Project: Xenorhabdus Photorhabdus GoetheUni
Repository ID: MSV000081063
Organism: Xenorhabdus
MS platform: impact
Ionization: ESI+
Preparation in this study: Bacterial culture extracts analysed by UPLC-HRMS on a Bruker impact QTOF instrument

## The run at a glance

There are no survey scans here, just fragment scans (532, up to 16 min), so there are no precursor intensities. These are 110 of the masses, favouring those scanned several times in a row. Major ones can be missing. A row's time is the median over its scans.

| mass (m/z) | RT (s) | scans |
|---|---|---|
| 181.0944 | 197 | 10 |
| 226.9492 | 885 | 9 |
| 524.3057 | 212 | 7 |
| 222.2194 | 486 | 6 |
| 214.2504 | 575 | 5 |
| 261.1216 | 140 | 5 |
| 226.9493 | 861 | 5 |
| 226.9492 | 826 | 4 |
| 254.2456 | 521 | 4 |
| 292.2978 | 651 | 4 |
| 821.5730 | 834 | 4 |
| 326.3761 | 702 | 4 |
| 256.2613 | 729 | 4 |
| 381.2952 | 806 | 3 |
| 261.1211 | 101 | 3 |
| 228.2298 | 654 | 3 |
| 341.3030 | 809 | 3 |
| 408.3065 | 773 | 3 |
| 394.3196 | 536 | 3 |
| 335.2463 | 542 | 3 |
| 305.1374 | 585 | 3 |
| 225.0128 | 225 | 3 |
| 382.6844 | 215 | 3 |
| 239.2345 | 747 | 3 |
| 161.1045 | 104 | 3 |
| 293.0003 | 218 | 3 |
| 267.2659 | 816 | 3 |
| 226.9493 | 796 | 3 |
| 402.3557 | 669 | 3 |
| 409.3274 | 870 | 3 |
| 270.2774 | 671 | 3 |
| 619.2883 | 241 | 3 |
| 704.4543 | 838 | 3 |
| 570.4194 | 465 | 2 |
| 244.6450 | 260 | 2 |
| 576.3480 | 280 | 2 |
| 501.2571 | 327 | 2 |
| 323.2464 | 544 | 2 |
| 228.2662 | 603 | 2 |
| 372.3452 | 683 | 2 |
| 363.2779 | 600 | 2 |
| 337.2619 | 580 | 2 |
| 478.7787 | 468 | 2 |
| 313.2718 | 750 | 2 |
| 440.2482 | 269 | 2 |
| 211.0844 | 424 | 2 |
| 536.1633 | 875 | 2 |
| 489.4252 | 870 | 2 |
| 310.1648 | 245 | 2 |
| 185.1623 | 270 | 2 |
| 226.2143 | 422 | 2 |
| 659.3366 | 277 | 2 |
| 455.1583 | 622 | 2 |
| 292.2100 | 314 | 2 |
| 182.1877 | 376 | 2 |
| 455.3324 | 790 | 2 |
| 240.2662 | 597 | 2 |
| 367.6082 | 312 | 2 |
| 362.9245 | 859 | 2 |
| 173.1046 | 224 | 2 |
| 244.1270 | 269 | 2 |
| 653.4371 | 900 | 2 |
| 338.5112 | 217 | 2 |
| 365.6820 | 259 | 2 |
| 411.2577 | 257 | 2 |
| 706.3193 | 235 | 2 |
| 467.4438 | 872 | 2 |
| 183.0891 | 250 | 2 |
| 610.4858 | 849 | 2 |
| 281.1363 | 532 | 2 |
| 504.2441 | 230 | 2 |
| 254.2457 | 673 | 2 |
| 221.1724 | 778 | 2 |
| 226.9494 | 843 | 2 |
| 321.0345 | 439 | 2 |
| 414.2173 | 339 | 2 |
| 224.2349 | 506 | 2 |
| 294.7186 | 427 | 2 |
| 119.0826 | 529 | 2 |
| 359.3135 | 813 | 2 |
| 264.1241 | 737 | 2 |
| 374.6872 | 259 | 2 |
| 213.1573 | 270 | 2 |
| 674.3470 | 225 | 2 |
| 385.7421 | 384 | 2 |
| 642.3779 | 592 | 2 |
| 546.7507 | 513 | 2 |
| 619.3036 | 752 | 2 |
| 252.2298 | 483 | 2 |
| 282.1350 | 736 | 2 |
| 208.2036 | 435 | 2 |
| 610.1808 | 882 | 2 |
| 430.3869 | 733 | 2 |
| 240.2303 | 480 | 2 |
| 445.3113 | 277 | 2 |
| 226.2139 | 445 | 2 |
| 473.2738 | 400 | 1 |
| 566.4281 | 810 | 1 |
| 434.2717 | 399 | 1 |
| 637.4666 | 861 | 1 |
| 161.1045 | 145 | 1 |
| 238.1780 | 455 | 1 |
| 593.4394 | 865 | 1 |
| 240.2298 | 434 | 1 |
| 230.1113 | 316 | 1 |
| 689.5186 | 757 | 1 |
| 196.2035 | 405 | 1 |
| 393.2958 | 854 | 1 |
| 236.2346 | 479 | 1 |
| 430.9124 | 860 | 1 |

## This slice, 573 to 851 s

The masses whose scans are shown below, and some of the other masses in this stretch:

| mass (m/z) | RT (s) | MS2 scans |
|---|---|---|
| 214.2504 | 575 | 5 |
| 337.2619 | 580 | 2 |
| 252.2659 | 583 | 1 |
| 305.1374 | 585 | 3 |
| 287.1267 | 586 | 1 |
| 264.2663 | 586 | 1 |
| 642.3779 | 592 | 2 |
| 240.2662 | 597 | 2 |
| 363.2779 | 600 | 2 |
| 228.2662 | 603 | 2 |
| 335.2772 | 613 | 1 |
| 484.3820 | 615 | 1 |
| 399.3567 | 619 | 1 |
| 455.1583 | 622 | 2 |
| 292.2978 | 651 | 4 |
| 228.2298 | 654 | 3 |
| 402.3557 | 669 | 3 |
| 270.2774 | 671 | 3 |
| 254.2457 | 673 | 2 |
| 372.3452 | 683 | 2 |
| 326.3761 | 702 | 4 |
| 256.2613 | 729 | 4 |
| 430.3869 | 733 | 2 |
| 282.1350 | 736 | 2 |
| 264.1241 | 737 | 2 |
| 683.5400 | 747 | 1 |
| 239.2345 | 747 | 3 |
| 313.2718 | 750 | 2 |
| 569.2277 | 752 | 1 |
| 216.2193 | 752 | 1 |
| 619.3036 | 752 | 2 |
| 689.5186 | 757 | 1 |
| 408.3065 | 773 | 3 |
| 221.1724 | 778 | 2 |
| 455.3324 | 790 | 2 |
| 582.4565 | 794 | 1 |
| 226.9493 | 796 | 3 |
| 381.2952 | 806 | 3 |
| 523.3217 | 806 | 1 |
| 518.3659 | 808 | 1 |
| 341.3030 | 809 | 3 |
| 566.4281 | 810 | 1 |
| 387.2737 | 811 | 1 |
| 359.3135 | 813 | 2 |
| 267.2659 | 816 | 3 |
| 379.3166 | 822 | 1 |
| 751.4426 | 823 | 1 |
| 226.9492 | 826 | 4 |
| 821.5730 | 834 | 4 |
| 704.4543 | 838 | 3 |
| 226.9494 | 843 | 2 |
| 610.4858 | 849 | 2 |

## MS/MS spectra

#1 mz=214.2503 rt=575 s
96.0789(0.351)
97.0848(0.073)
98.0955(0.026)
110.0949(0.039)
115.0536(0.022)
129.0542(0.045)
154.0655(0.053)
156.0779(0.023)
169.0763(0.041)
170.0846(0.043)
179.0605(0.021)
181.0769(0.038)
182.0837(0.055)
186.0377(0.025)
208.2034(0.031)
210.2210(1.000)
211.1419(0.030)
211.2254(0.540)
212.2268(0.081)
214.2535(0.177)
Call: Tentative composition C14H32N+. This scan alone may not settle the call. Much of the strong signal is not assigned to this ion.

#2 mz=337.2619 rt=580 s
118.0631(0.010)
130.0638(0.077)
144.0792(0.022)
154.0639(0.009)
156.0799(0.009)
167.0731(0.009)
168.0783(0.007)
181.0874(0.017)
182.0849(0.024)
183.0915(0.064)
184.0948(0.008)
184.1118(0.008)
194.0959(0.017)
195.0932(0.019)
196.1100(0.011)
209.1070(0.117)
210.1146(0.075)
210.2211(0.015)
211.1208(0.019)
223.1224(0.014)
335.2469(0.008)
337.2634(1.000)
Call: Ion C23H33N2+, likely [M+H]+ of C23H32N2; structure open. Confidence 0.78.
Annotated peaks:
  118.0631 C8H8N+
  130.0638 C9H8N+
  144.0792 C10H10N+ (C13H23N lost)
  154.0639 C11H8N+ (C12H25N lost)
  156.0799 C11H10N+ (C12H23N lost)
  168.0783 C12H10N+ (C11H23N lost)
  183.0915 C12H11N2+ (C11H22 lost)
  184.1118 C13H14N+ (C10H19N lost)
  194.0959 C14H12N+ (C9H21N lost)
  196.1100 C14H14N+ (C9H19N lost)
  209.1070 C14H13N2+ (C9H20 lost)
  210.2211 C14H28N+ (C9H5N lost)
  223.1224 C15H15N2+ (C8H18 lost)
  337.2634 C23H33N2+ precursor

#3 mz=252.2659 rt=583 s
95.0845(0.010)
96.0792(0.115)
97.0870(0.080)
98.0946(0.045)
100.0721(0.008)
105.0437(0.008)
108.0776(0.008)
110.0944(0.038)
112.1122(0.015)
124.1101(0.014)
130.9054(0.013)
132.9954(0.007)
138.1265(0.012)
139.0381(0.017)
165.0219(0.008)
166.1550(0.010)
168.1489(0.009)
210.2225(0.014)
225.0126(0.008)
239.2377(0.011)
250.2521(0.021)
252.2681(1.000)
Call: Tentative composition C17H34N+. Confidence 0.57.
Annotated peaks:
  95.0845 C7H11+ (C10H23N lost)
  96.0792 C6H10N+ (C11H24 lost)
  98.0946 C6H12N+ (C11H22 lost)
  110.0944 C7H12N+ (C10H22 lost)
  112.1122 C7H14N+ (C10H20 lost)
  124.1101 C8H14N+ (C9H20 lost)
  138.1265 C9H16N+ (C8H18 lost)
  252.2681 C17H34N+ precursor
Structure candidates for C17H33N [M+H]+, most likely first:
  6-dodecyl-2,3,4,5-tetrahydropyridine, CCCCCCCCCCCCC1=NCCCC1, p=0.15
  4-(2,3-dimethyldecyl)-1-methyl-2,3-dihydropyrrole, CCCCCCCC(C)C(C)CC1=CN(C)CC1, p=0.12
  Heptadecanenitrile, CCCCCCCCCCCCCCCCC#N, p=0.04
  other, p=0.69

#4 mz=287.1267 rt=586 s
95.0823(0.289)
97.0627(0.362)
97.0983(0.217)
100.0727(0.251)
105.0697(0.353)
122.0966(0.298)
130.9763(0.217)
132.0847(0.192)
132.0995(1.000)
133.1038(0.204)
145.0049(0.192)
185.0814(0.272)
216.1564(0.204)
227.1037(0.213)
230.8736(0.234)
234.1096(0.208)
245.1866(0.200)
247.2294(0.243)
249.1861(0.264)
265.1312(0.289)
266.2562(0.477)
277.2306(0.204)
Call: Neutral losses: C2H4O2 to 227.1037. By mass alone: 122.0966 C8H12N+.

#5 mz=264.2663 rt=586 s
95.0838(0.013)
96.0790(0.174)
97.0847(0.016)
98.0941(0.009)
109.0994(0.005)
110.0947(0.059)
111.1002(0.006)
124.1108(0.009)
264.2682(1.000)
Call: Tentative composition C18H34N+. Confidence 0.78.
Annotated peaks:
  95.0838 C7H11+ (C11H23N lost)
  96.0790 C6H10N+ (C12H24 lost)
  98.0941 C6H12N+ (C12H22 lost)
  110.0947 C7H12N+ (C11H22 lost)
  124.1108 C8H14N+ (C10H20 lost)
  264.2682 C18H34N+ precursor

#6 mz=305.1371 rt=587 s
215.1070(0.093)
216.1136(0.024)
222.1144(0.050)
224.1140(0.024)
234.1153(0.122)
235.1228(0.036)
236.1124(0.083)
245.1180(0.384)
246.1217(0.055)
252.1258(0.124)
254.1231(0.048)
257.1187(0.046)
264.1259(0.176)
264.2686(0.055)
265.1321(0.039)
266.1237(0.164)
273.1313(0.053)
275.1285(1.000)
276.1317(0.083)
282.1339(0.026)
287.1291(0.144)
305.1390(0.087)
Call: Probably not a sample metabolite as such: calcium adduct ion, CaC12H24N3O2Na+. Confidence 0.64.

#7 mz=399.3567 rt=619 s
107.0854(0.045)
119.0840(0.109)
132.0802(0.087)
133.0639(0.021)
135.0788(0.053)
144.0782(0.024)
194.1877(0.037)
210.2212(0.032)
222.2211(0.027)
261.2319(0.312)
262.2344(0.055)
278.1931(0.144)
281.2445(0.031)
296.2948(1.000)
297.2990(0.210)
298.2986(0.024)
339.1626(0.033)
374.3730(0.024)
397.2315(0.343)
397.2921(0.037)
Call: Tentative composition C23H47N2O3+. Confidence 0.56.
Annotated peaks:
  107.0854 C8H11+
  119.0840 C9H11+
  132.0802 C9H10N+
  135.0788 C9H11O+
  296.2948 C19H38NO+ (C4H9NO2 lost)
Structure candidates for C23H46N2O3 [M+H]+, most likely first:
  pendecamaine, CCCCCCCCCCCCCCCC(=O)NCCC[N+](C)(C)CC(=O)[O-], p=0.47
  other, p=0.53

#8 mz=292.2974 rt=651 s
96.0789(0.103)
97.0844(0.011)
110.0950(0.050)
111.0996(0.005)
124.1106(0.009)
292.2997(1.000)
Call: Ion C20H38N+, likely [M+H]+ of C20H37N; structure open. Confidence 0.71.
Annotated peaks:
  96.0789 C6H10N+ (C14H28 lost)
  110.0950 C7H12N+ (C13H26 lost)
  124.1106 C8H14N+ (C12H24 lost)
  292.2997 C20H38N+ precursor
Structure candidates for C20H37N [M+H]+, most likely first:
  CCCCCCC=CCCCCCCCC1CCN=C1C (in silico), p=0.13
  other, p=0.87

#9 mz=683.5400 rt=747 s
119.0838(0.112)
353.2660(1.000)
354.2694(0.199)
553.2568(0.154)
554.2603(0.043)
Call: Ion formula C38H76NaO8+; adduct and structure open. Confidence 0.99.

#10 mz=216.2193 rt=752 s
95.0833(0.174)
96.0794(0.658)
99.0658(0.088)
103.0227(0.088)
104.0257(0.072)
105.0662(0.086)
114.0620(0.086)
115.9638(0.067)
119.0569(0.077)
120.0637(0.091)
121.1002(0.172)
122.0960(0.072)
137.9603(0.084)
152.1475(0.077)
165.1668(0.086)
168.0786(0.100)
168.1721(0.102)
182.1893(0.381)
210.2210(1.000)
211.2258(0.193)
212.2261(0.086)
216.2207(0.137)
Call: Unassigned.

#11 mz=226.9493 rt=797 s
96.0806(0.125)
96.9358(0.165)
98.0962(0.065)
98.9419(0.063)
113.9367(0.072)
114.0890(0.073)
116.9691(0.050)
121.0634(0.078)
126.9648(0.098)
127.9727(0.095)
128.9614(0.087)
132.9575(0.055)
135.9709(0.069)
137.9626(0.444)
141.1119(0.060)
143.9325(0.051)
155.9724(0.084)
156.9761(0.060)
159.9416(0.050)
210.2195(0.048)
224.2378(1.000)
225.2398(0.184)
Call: Unknown.

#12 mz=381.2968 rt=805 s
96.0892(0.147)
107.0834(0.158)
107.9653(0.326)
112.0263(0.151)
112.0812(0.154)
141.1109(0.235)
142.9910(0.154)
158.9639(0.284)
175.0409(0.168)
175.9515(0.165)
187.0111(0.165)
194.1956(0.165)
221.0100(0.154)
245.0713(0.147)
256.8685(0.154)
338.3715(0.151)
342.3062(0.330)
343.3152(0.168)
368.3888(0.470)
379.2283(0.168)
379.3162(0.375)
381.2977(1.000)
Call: Ion formula C21H42NaO4+; adduct and structure open. This ion alone may not settle the call. Much of the strong signal is not assigned to this ion.

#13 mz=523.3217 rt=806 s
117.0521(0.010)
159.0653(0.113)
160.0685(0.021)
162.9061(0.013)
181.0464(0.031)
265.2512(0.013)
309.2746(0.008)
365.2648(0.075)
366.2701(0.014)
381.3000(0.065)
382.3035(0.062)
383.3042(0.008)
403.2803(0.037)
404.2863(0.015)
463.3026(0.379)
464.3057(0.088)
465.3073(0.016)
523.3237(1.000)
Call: Tentatively 2,3-diacetyloxypropyl 12-acetyloxyoctadecanoate, CCCCCCC(CCCCCCCCCCC(=O)OCC(COC(C)=O)OC(C)=O)OC(C)=O or a related isomer (C27H48O8, [M+Na]+). Confidence 0.51.
Annotated peaks:
  159.0653 C7H11O4+
  381.3000 C23H41O4+ (C4H7NaO4 lost)
  523.3237 C27H48NaO8+ precursor
Structure candidates for C27H48O8 [M+Na]+, most likely first:
  2,3-diacetyloxypropyl 12-acetyloxyoctadecanoate, CCCCCCC(CCCCCCCCCCC(=O)OCC(COC(C)=O)OC(C)=O)OC(C)=O, p=0.37
  1,3-diacetyloxypropan-2-yl 12-acetyloxyoctadecanoate, CCCCCCC(CCCCCCCCCCC(=O)OC(COC(C)=O)COC(C)=O)OC(C)=O, p=0.07
  CCCCCCCC(CCCCCCCCCC(=O)OCC(COC(C)=O)OC(C)=O)OC(C)=O, p=0.06
  2,3-diacetyloxypropyl 3-acetyloxyoctadecanoate, CCCCCCCCCCCCCCCC(CC(=O)OCC(COC(C)=O)OC(C)=O)OC(C)=O, p=0.03
  other, p=0.47

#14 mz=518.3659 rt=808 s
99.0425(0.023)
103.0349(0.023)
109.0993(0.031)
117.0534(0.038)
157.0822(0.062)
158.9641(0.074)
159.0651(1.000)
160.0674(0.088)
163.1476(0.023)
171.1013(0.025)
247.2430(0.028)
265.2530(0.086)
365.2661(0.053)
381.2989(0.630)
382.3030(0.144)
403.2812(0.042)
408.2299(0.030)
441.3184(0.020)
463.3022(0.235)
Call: Elutes with scan 13, and together they fit one molecule, C27H48O8, as [M+Na]+ there and [M+NH4]+ here. The ion is then C27H52NO8+.
Annotated peaks:
  159.0651 C7H11O4+
  265.2530 C18H33O+
  403.2812 C25H39O4+

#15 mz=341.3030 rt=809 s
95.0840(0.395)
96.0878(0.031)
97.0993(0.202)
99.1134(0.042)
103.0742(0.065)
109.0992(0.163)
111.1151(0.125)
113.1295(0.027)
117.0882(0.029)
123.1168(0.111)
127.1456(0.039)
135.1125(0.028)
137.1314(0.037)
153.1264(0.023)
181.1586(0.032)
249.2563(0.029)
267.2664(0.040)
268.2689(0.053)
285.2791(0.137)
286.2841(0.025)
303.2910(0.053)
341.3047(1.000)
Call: Tentative composition C21H41O3+. Confidence 0.80.
Annotated peaks:
  95.0840 C7H11+
  97.0993 C7H13+
  103.0742 C5H11O2+
  109.0992 C8H13+
  111.1151 C8H15+
  117.0882 C6H13O2+
  123.1168 C9H15+
  127.1456 C9H19+
  137.1314 C10H17+
  153.1264 C10H17O+ (C11H24O2 lost)
  181.1586 C12H21O+ (C9H20O2 lost)
  249.2563 C18H33+ (C3H8O3 lost)
  267.2664 C18H35O+ (C3H6O2 lost)
  285.2791 C18H37O2+ (C3H4O lost)
  341.3047 C21H41O3+ precursor

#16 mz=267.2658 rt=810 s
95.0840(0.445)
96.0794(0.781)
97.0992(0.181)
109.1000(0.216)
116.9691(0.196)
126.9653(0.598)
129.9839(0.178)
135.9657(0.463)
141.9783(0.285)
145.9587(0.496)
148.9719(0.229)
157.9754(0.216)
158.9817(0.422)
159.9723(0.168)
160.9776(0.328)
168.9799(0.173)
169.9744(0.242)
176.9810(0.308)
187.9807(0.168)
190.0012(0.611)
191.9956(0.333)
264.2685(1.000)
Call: Tentative composition C18H35O+. This scan alone may not settle the call. Much of the strong signal is not assigned to this ion.

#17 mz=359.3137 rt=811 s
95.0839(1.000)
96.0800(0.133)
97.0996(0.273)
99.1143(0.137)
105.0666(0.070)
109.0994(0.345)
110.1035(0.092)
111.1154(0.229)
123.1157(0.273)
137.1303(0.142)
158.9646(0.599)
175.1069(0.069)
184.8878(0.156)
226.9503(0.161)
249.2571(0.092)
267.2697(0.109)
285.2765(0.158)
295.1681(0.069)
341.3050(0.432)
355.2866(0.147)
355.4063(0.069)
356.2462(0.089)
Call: A weak lead: MG 18:0, C21H42O4, [M+H]+. Confidence 0.58.
Annotated peaks:
  95.0839 C7H11+
  97.0996 C7H13+
  99.1143 C7H15+
  109.0994 C8H13+
  111.1154 C8H15+
  123.1157 C9H15+
  137.1303 C10H17+
  249.2571 C18H33+
  285.2765 C18H37O2+ (C3H6O2 lost)
  341.3050 C21H41O3+ (H2O lost)

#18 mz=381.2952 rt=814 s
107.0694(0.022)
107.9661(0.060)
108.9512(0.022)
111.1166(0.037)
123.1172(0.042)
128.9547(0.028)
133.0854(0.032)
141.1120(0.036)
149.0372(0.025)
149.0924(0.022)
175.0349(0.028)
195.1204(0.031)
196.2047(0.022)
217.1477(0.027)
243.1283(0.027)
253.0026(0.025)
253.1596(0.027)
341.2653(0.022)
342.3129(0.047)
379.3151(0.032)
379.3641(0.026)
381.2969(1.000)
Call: Ion formula C21H42NaO4+; adduct and structure open. This scan alone may not settle the call.

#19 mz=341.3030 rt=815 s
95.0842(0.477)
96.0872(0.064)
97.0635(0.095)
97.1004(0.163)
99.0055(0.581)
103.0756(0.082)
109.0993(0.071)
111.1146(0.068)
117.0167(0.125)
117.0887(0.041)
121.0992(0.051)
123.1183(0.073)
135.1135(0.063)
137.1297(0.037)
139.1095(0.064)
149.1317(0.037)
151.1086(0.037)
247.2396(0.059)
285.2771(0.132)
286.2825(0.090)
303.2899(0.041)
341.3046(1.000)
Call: Comes out with scan 17, and together they fit one molecule, C21H42O4, as [M+H]+ there and [M+H-H2O]+ here. The ion is then C21H41O3+.
Annotated peaks:
  95.0842 C7H11+
  97.0635 C6H9O+
  97.1004 C7H13+
  103.0756 C5H11O2+
  109.0993 C8H13+
  111.1146 C8H15+
  117.0887 C6H13O2+
  121.0992 C9H13+
  137.1297 C10H17+
  139.1095 C9H15O+
  149.1317 C11H17+
  151.1086 C10H15O+
  247.2396 C18H31+
  285.2771 C18H37O2+ (C3H4O lost)
  303.2899 C18H39O3+ (C3H2 lost)
  341.3046 C21H41O3+ precursor

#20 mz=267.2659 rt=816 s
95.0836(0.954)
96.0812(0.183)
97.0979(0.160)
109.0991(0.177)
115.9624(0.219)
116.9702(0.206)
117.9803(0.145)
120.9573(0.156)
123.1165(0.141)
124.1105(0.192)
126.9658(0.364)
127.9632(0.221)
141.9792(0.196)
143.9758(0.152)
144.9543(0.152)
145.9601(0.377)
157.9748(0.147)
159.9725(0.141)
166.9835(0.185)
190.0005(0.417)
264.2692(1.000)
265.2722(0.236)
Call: Tentative composition C18H35O+. This scan alone may not settle the call. Much of the strong signal is not assigned to this ion.

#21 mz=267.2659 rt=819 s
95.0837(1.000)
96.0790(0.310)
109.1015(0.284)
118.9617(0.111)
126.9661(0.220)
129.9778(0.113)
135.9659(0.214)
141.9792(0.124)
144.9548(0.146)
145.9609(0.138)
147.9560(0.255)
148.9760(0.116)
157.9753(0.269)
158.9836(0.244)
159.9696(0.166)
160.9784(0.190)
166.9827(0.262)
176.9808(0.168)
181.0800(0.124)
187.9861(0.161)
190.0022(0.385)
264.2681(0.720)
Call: Tentative composition C18H35O+. This scan alone may not settle the call. Much of the strong signal is not assigned to this ion.

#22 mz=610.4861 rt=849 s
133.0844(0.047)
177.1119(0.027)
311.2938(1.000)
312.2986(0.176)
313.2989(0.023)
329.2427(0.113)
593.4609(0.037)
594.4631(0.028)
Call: Tentatively CCCCCCCCCCCCCCCCCC(=O)OCCOCCOCCOCCOCCOCCOCCO or a related isomer (C32H64O9, [M+NH4]+). Confidence 0.57. Class: Fatty Acyls.
Annotated peaks:
  311.2938 C20H39O2+
  329.2427 C22H33O2+

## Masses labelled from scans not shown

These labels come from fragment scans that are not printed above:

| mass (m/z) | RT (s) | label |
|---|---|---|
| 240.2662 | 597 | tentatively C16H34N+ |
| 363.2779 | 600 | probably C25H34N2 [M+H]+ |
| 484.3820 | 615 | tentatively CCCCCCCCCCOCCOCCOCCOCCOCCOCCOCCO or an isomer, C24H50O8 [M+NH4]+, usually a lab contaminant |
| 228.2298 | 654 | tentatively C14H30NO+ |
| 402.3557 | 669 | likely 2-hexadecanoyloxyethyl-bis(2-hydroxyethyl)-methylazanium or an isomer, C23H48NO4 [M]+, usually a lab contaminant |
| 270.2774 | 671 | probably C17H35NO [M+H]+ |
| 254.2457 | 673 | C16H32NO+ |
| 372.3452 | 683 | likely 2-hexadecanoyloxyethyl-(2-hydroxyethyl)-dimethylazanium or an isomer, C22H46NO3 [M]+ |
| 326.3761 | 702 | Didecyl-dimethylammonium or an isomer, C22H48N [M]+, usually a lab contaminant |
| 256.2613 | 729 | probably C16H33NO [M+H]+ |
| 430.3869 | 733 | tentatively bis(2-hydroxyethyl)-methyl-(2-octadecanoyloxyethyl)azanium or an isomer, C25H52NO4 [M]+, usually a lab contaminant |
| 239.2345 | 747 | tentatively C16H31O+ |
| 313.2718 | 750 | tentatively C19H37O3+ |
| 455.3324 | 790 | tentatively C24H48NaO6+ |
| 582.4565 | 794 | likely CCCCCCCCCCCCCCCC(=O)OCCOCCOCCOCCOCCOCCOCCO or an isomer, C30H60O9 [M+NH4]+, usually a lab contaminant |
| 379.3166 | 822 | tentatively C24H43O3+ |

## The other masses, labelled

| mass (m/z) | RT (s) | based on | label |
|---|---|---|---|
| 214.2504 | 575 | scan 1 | tentatively C14H32N+ (the spectrum may be mixed) |
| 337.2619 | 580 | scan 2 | probably C23H32N2 [M+H]+ |
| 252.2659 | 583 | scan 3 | tentatively C17H34N+ |
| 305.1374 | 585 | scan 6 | probably a calcium adduct ion |
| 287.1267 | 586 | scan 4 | unlabelled |
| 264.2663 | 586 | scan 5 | tentatively C18H34N+ |
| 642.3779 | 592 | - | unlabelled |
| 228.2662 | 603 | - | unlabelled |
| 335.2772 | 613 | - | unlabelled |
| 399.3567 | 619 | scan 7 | tentatively C23H47N2O3+ |
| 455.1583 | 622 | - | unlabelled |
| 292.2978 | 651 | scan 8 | probably C20H37N [M+H]+ |
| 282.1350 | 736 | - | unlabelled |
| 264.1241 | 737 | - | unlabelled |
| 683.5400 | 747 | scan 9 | C38H76NaO8+ |
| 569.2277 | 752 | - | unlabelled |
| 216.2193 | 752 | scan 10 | unlabelled |
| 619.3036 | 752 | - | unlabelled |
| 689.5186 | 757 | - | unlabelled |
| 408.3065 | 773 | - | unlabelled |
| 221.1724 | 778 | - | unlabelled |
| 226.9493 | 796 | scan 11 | unlabelled |
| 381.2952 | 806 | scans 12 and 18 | probably C21H42NaO4+ (the spectrum may be mixed) |
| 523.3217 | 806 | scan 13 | tentatively 2,3-diacetyloxypropyl 12-acetyloxyoctadecanoate or an isomer, C27H48O8 [M+Na]+ |
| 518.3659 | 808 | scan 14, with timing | probably [M+NH4]+ of the molecule that gives 523.3217 (C27H48O8) |
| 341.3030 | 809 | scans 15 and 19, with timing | probably [M+H-H2O]+ of the molecule that gives 359.3135 (tentatively MG 18:0) |
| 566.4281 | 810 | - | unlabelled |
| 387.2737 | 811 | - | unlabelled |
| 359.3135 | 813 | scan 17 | tentatively MG 18:0, C21H42O4 [M+H]+ |
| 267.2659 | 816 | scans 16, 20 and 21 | tentatively C18H35O+ (the spectrum may be mixed) |
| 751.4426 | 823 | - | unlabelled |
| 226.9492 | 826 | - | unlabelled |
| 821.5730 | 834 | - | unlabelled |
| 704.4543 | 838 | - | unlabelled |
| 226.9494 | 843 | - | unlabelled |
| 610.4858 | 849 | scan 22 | tentatively CCCCCCCCCCCCCCCCCC(=O)OCCOCCOCCOCCOCCOCCOCCO or an isomer, C32H64O9 [M+NH4]+, usually a lab contaminant |

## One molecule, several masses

- At 806 s, 2 masses probably come from one molecule, tentatively 2,3-diacetyloxypropyl 12-acetyloxyoctadecanoate or an isomer (C27H48O8): 523.3217 [M+Na]+ and 518.3659 [M+NH4]+.
- At 813 s, 2 masses probably come from one molecule, tentatively MG 18:0 (C21H42O4): 359.3135 [M+H]+ and 341.3030 [M+H-H2O]+.